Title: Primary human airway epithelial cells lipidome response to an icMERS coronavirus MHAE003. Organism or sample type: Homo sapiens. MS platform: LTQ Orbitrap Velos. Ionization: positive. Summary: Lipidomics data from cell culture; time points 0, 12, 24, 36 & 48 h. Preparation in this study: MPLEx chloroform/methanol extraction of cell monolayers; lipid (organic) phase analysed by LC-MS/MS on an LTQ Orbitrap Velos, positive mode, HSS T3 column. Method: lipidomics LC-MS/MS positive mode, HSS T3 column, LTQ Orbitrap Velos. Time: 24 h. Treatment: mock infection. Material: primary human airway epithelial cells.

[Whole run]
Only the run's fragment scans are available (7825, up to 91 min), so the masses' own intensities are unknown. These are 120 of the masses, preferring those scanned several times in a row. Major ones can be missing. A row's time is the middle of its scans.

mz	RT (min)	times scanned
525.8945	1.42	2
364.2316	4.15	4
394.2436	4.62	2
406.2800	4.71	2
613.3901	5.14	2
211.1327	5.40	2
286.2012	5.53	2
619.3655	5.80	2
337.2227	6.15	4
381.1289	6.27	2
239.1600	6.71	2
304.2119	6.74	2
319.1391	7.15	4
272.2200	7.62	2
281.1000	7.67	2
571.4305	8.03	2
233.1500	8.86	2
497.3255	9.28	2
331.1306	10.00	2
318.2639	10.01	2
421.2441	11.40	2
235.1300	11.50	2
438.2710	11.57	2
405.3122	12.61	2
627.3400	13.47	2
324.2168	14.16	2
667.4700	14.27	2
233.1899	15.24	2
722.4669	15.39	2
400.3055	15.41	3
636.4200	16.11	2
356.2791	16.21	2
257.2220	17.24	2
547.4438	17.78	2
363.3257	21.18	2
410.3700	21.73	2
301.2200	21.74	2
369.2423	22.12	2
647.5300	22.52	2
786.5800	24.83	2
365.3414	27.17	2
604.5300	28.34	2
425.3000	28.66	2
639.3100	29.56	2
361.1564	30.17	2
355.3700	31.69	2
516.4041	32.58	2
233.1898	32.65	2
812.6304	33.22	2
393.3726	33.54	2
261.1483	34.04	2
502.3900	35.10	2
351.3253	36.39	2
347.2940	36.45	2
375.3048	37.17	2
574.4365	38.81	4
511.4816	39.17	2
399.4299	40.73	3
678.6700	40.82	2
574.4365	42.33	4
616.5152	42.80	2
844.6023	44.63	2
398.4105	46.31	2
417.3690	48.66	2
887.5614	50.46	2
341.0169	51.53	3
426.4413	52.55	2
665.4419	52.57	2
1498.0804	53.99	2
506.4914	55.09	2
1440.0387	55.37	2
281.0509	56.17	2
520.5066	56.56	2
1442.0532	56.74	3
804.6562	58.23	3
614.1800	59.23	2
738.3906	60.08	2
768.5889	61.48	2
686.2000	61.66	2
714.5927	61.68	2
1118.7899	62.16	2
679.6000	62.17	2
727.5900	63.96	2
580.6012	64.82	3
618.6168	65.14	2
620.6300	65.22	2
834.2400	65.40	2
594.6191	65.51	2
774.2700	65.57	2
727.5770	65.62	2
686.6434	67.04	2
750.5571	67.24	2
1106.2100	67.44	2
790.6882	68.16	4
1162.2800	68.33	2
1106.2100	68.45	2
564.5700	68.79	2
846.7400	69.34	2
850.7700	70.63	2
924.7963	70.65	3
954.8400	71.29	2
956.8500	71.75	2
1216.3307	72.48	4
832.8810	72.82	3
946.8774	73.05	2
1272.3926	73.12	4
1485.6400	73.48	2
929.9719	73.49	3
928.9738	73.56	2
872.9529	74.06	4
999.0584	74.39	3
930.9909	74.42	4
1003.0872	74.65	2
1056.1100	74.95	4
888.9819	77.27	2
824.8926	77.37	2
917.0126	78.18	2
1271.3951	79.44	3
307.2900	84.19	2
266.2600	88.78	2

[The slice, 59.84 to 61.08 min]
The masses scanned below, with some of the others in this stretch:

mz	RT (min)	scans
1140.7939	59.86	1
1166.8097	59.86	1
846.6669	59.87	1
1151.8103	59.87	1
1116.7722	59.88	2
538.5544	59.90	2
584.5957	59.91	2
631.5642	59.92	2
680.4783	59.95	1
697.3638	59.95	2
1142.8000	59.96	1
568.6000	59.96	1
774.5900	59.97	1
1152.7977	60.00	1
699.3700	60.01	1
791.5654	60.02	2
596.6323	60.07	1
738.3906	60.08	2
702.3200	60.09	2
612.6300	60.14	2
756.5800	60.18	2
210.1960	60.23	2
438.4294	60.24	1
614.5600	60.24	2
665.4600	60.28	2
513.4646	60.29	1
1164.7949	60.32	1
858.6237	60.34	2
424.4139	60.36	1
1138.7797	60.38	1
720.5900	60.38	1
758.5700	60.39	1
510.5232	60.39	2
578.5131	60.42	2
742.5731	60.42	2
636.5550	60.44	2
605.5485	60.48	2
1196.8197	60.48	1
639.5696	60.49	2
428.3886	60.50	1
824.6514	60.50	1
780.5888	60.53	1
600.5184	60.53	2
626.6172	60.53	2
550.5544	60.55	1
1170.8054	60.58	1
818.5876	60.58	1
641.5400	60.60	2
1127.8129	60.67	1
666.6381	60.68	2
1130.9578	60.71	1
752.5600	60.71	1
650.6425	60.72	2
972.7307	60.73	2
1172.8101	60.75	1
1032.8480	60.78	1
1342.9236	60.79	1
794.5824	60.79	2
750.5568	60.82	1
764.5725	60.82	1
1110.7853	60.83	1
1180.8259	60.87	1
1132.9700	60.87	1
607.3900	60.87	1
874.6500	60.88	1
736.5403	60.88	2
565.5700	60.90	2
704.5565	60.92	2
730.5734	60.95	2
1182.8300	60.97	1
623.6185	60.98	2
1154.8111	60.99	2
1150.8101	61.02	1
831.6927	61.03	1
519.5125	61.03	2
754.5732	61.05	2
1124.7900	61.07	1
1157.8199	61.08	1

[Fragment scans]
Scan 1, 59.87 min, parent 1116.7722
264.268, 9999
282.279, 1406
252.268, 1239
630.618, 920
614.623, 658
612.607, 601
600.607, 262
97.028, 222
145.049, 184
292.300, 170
[M+H-H2O]+ of C60H111NO18; a weak lead is iGb3Cer d18:1/24:1, CCCCCCCCC=CCCCCCCCCCCCCCC(=O)NC(COC1OC(CO)C(OC2OC(CO)C(O)C(OC3OC(CO)C(O)C(O)C3O)C2O)C(O)C1O)C(O)C=CCCCCCCCCCCCCC or something close to it.
Peaks: 630.618 C42H80NO2+; 614.623 C42H80NO+; 282.279 C18H36NO+; 264.268 C18H34N+; 252.268 C17H34N+

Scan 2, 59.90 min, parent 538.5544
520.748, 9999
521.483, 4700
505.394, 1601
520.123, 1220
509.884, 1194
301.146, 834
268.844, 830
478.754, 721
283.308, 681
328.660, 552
Composition C35H72NO2+; not identified further. A better scan would help confirm this.

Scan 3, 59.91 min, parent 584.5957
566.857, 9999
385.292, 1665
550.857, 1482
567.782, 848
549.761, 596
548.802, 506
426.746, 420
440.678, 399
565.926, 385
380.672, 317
Tentative composition C37H78NO3+. A better scan would help confirm this. Some main peaks are unassigned, so the spectrum may be mixed.

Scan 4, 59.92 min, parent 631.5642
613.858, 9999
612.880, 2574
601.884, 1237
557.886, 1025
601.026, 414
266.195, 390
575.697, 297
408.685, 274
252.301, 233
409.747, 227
Composition C41H75O4+; not identified further. A better scan would help confirm this. Some main peaks are unassigned, so the spectrum may be mixed.

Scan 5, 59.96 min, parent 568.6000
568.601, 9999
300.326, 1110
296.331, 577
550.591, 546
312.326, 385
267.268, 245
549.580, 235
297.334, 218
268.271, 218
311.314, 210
C37H78NO2+; most likely C37H77NO2 as [M+H]+. No structure assigned. A better scan would help confirm this.
Peaks: 568.601 C37H78NO2+ (precursor); 550.591 C37H76NO+ (H2O lost); 312.326 C20H42NO+; 300.326 C19H42NO+; 296.331 C20H42N+; 267.268 C18H35O+

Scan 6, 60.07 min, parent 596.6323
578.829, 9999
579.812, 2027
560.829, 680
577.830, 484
Tentative composition C39H82NO2+. A better scan would help confirm this.

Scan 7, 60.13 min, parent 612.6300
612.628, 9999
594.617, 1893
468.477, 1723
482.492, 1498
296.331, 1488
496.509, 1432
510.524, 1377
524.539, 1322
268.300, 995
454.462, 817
Candidate ion formulas, none certain: C39H82NO3+ 0.78. The first would be C39H81NO3 as [M+H]+. Under C39H82NO3+: fragment formulas: 594.617 C39H80NO2+, 524.539 C34H70NO2+, 510.524 C33H68NO2+, 496.509 C32H66NO2+, 482.492 C31H64NO2+, 468.477 C30H62NO2+, 454.462 C29H60NO2+, 296.331 C20H42N+, 268.300 C18H38N+.

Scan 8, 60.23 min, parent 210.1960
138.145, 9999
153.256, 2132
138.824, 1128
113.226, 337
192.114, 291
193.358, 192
Composition C12H24N3+; not identified further. A better scan would help confirm this. Some main peaks are unassigned, so the spectrum may be mixed.

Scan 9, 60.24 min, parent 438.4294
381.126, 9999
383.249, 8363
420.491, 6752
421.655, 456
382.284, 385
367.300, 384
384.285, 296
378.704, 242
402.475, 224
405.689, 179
Tentative composition C28H56NO2+. A better scan would help confirm this. Some main peaks are unassigned, so the spectrum may be mixed.

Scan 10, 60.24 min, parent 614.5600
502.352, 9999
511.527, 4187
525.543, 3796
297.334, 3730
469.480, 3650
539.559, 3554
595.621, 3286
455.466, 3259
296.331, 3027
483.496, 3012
Unassigned.

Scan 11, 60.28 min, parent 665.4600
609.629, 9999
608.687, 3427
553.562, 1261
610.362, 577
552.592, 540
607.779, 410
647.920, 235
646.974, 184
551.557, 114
Tentative composition C42H64O4P+. What was isolated is the M+2 isotope of that ion.

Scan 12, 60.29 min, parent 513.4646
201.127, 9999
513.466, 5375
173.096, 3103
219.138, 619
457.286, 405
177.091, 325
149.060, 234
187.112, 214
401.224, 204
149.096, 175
Candidate ion formulas, none certain: C35H61O2+ 0.87; C30H61N2O4+ 0.09. The first would be C35H60O2 as [M+H]+. Under C35H61O2+: assigned product ions: 219.138 C14H19O2+, 201.127 C14H17O+, 173.096 C12H13O+.

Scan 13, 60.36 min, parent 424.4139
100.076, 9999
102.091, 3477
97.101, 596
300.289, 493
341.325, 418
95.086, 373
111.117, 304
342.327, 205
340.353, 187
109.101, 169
C27H54NO2+; most likely C27H53NO2 as [M+H]+. No structure assigned.
Peaks: 300.289 C18H38NO2+ (C9H16 lost); 102.091 C5H12NO+; 100.076 C5H10NO+; 97.101 C7H13+

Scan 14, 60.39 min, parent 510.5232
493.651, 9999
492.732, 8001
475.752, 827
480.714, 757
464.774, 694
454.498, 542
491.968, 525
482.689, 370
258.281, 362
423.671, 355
Composition C33H68NO2+; not identified further. A better scan would help confirm this.

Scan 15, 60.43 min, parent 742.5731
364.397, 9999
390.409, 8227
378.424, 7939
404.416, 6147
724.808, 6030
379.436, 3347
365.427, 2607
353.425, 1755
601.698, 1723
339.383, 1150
Tentative composition C42H81NO7P+. Some main peaks are unassigned, so the spectrum may be mixed.

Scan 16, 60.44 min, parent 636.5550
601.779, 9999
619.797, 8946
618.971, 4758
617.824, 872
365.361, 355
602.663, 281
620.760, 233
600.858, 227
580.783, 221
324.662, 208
Composition C39H74NO5+; not identified further. A better scan would help confirm this. Some main peaks are unassigned, so the spectrum may be mixed.

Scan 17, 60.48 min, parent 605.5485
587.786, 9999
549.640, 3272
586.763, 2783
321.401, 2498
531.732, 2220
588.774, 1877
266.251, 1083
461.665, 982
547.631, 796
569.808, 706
Composition C39H73O4+; not identified further. A better scan would help confirm this.

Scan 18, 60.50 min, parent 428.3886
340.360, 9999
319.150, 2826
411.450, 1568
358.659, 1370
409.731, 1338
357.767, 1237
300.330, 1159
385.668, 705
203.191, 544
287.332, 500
Candidate ion formulas, none certain: C29H50NO+ 0.13.

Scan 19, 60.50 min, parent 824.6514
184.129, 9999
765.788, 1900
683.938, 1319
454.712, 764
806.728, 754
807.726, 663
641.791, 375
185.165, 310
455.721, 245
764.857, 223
Tentative composition C48H91NO7P+. Some main peaks are unassigned, so the spectrum may be mixed.

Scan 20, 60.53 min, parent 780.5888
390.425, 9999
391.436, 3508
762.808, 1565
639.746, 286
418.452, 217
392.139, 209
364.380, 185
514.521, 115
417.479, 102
Tentative composition C45H83NO7P+. A better scan would help confirm this.

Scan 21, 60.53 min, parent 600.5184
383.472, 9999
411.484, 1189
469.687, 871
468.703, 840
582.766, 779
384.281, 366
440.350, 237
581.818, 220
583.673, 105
Composition C35H70NO6+; not identified further. A better scan would help confirm this.

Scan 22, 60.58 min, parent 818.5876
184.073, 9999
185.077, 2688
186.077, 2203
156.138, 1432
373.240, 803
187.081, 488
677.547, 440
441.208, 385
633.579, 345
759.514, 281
A weak lead: PC 36:2;O2, C44H84NO10P, [M+H]+. The call may need more than this one scan.
Peaks: 677.547 C38H78O7P+ (C6H7NO3 lost); 184.073 C5H15NO4P+; 156.138 C9H18NO+

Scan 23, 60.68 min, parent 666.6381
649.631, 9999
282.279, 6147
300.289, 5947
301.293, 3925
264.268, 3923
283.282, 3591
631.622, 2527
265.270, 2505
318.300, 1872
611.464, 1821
Composition C42H84NO4+; not identified further.

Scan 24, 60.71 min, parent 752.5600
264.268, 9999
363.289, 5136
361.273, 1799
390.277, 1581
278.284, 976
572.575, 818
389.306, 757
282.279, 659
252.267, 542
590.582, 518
Tentative composition C43H79NO7P+.
Peaks: 572.575 C39H74NO+ (C4H5O6P lost); 389.306 C25H41O3+; 363.289 C23H39O3+; 361.273 C23H37O3+; 282.279 C18H36NO+; 278.284 C19H36N+; 264.268 C18H34N+; 252.267 C17H34N+

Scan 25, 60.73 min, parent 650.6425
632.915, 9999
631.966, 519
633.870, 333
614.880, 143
Composition C42H84NO3+; not identified further. A better scan would help confirm this. Some main peaks are unassigned, so the spectrum may be mixed.

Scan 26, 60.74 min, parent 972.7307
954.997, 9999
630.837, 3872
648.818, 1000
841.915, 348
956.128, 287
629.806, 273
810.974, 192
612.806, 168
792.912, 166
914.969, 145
Tentative composition C54H102NO13+. A better scan would help confirm this. Some main peaks are unassigned, so the spectrum may be mixed.

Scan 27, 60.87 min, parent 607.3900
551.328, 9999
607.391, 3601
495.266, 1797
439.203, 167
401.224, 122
C38H56O4P+; most likely C38H55O4P as [M+H]+. No structure assigned. A better scan would help confirm this.
Structure candidates for C38H55O4P [M+H]+, most likely first: CC(C)(C)c1ccc(OP(=O)(Oc2ccc(C(C)(C)C)cc2C(C)(C)C)Oc2ccc(C(C)(C)C)cc2C(C)(C)C)cc1 (in silico) 0.11; (2-tert-butylphenyl) bis(2,4-ditert-butylphenyl) phosphate, CC(C)(C)c1ccc(OP(=O)(Oc2ccccc2C(C)(C)C)Oc2ccc(C(C)(C)C)cc2C(C)(C)C)c(C(C)(C)C)c1 0.05; none of these 0.84
Peaks: 607.391 C38H56O4P+ (precursor); 551.328 C34H48O4P+ (C4H8 lost); 495.266 C30H40O4P+ (C8H16 lost)

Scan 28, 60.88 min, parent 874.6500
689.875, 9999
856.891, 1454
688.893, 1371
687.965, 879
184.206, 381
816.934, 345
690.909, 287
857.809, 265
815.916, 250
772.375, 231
Tentative composition C48H93NO10P+. A better scan would help confirm this. Some main peaks are unassigned, so the spectrum may be mixed.

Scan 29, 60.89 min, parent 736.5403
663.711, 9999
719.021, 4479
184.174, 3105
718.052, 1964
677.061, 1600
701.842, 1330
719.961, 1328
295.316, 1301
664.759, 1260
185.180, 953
Tentative composition C51H71NNaO+.

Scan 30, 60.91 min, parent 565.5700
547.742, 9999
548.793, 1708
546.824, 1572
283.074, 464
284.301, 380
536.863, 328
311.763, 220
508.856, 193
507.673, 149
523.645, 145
Reads as inorganic or metal-containing ion. A better scan would help confirm this.

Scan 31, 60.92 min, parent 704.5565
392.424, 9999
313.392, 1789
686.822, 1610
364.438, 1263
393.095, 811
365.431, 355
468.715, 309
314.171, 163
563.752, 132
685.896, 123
A weak lead: PC O-31:1, C39H78NO7P, [M+H]+.
Peaks: 392.424 C27H54N+

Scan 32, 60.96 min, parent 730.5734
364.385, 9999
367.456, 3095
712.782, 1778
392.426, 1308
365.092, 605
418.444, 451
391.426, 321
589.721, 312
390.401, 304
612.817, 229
Tentative composition C41H81NO7P+. A better scan would help confirm this. Some main peaks are unassigned, so the spectrum may be mixed.

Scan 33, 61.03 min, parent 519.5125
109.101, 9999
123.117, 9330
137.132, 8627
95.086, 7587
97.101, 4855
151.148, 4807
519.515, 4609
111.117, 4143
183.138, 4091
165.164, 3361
C35H67O2+; most likely C35H66O2 as [M+H]+. No structure assigned.
Structure candidates for C35H66O2 [M+H]+, most likely first: CCCCCCCCCCCCCCCCCCCCCCCCCCCCCCC1=CC(C)OC1=O (in silico) 0.12; none of these 0.88
Peaks: 519.515 C35H67O2+ (precursor); 183.138 C11H19O2+; 165.164 C12H21+; 151.148 C11H19+; 137.132 C10H17+; 123.117 C9H15+; 111.117 C8H15+; 109.101 C8H13+; 97.101 C7H13+; 95.086 C7H11+

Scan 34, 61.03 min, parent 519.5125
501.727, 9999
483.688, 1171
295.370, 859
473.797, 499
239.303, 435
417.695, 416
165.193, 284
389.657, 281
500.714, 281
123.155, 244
Tentative composition C35H67O2+. A better scan would help confirm this. Some main peaks are unassigned, so the spectrum may be mixed.

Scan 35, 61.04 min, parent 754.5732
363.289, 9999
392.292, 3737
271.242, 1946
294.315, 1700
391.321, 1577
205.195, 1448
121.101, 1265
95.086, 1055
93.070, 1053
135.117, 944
Composition C43H81NO7P+; not identified further.
Peaks: 391.321 C25H43O3+; 363.289 C23H39O3+; 294.315 C20H40N+; 271.242 C20H31+; 205.195 C15H25+; 135.117 C10H15+; 121.101 C9H13+; 95.086 C7H11+; 93.070 C7H9+

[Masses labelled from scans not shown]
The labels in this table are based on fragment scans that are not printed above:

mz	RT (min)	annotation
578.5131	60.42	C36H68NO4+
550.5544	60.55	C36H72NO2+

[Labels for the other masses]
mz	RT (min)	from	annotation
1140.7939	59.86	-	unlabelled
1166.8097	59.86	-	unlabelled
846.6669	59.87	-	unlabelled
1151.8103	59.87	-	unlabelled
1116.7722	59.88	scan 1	tentatively iGb3Cer d18:1/24:1 or an isomer, C60H111NO18 [M+H-H2O]+
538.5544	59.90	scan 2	probably C35H72NO2+
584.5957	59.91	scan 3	tentatively C37H78NO3+ (the spectrum may be mixed)
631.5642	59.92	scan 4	probably C41H75O4+ (the spectrum may be mixed)
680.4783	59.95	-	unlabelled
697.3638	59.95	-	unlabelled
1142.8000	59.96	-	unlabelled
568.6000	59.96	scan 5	probably C37H77NO2 [M+H]+
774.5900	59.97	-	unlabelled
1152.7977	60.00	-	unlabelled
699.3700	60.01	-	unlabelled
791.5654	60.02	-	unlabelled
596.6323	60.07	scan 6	tentatively C39H82NO2+
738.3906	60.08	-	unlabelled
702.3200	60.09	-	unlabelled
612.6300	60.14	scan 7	unlabelled
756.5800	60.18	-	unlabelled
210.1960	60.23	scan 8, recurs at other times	probably C12H24N3+ (the spectrum may be mixed) (perhaps background, or a peak's tail)
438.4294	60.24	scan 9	tentatively C28H56NO2+ (the spectrum may be mixed)
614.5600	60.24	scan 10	unlabelled
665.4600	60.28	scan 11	perhaps an isotope peak of C42H64O4P+
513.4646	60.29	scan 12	unlabelled
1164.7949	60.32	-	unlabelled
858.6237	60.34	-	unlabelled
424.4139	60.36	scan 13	probably C27H53NO2 [M+H]+
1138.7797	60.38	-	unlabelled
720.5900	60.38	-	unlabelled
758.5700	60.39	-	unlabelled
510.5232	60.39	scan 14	probably C33H68NO2+
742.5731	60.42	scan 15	tentatively C42H81NO7P+ (the spectrum may be mixed)
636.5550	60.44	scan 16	probably C39H74NO5+ (the spectrum may be mixed)
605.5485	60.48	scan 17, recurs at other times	probably C39H73O4+ (perhaps background, or a peak's tail)
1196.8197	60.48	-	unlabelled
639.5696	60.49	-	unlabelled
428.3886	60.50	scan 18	unlabelled
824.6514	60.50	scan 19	tentatively C48H91NO7P+ (the spectrum may be mixed)
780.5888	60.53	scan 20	tentatively C45H83NO7P+
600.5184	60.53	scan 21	probably C35H70NO6+
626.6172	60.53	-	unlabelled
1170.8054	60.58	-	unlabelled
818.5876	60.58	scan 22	tentatively PC 36:2;O2, C44H84NO10P [M+H]+
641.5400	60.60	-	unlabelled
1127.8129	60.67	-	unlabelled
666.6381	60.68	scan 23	probably C42H84NO4+
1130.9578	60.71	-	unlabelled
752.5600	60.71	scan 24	tentatively C43H79NO7P+
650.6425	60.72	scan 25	probably C42H84NO3+ (the spectrum may be mixed)
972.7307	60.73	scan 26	tentatively C54H102NO13+ (the spectrum may be mixed)
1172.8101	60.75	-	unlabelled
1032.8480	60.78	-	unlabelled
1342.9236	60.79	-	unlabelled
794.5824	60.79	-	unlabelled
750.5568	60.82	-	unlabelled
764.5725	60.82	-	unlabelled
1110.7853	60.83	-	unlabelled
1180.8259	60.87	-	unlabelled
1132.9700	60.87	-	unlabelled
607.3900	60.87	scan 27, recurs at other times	probably C38H55O4P [M+H]+ (perhaps background, or a peak's tail)
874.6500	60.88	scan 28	tentatively C48H93NO10P+ (the spectrum may be mixed)
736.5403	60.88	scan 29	tentatively C51H71NNaO+
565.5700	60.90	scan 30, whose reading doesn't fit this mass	unlabelled
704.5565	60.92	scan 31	tentatively PC O-31:1, C39H78NO7P [M+H]+
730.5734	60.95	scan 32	tentatively C41H81NO7P+ (the spectrum may be mixed)
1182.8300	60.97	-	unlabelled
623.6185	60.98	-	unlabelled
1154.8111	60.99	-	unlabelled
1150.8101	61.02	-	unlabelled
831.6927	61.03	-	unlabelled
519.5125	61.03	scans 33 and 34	probably C35H66O2 [M+H]+
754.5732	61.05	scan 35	C43H81NO7P+
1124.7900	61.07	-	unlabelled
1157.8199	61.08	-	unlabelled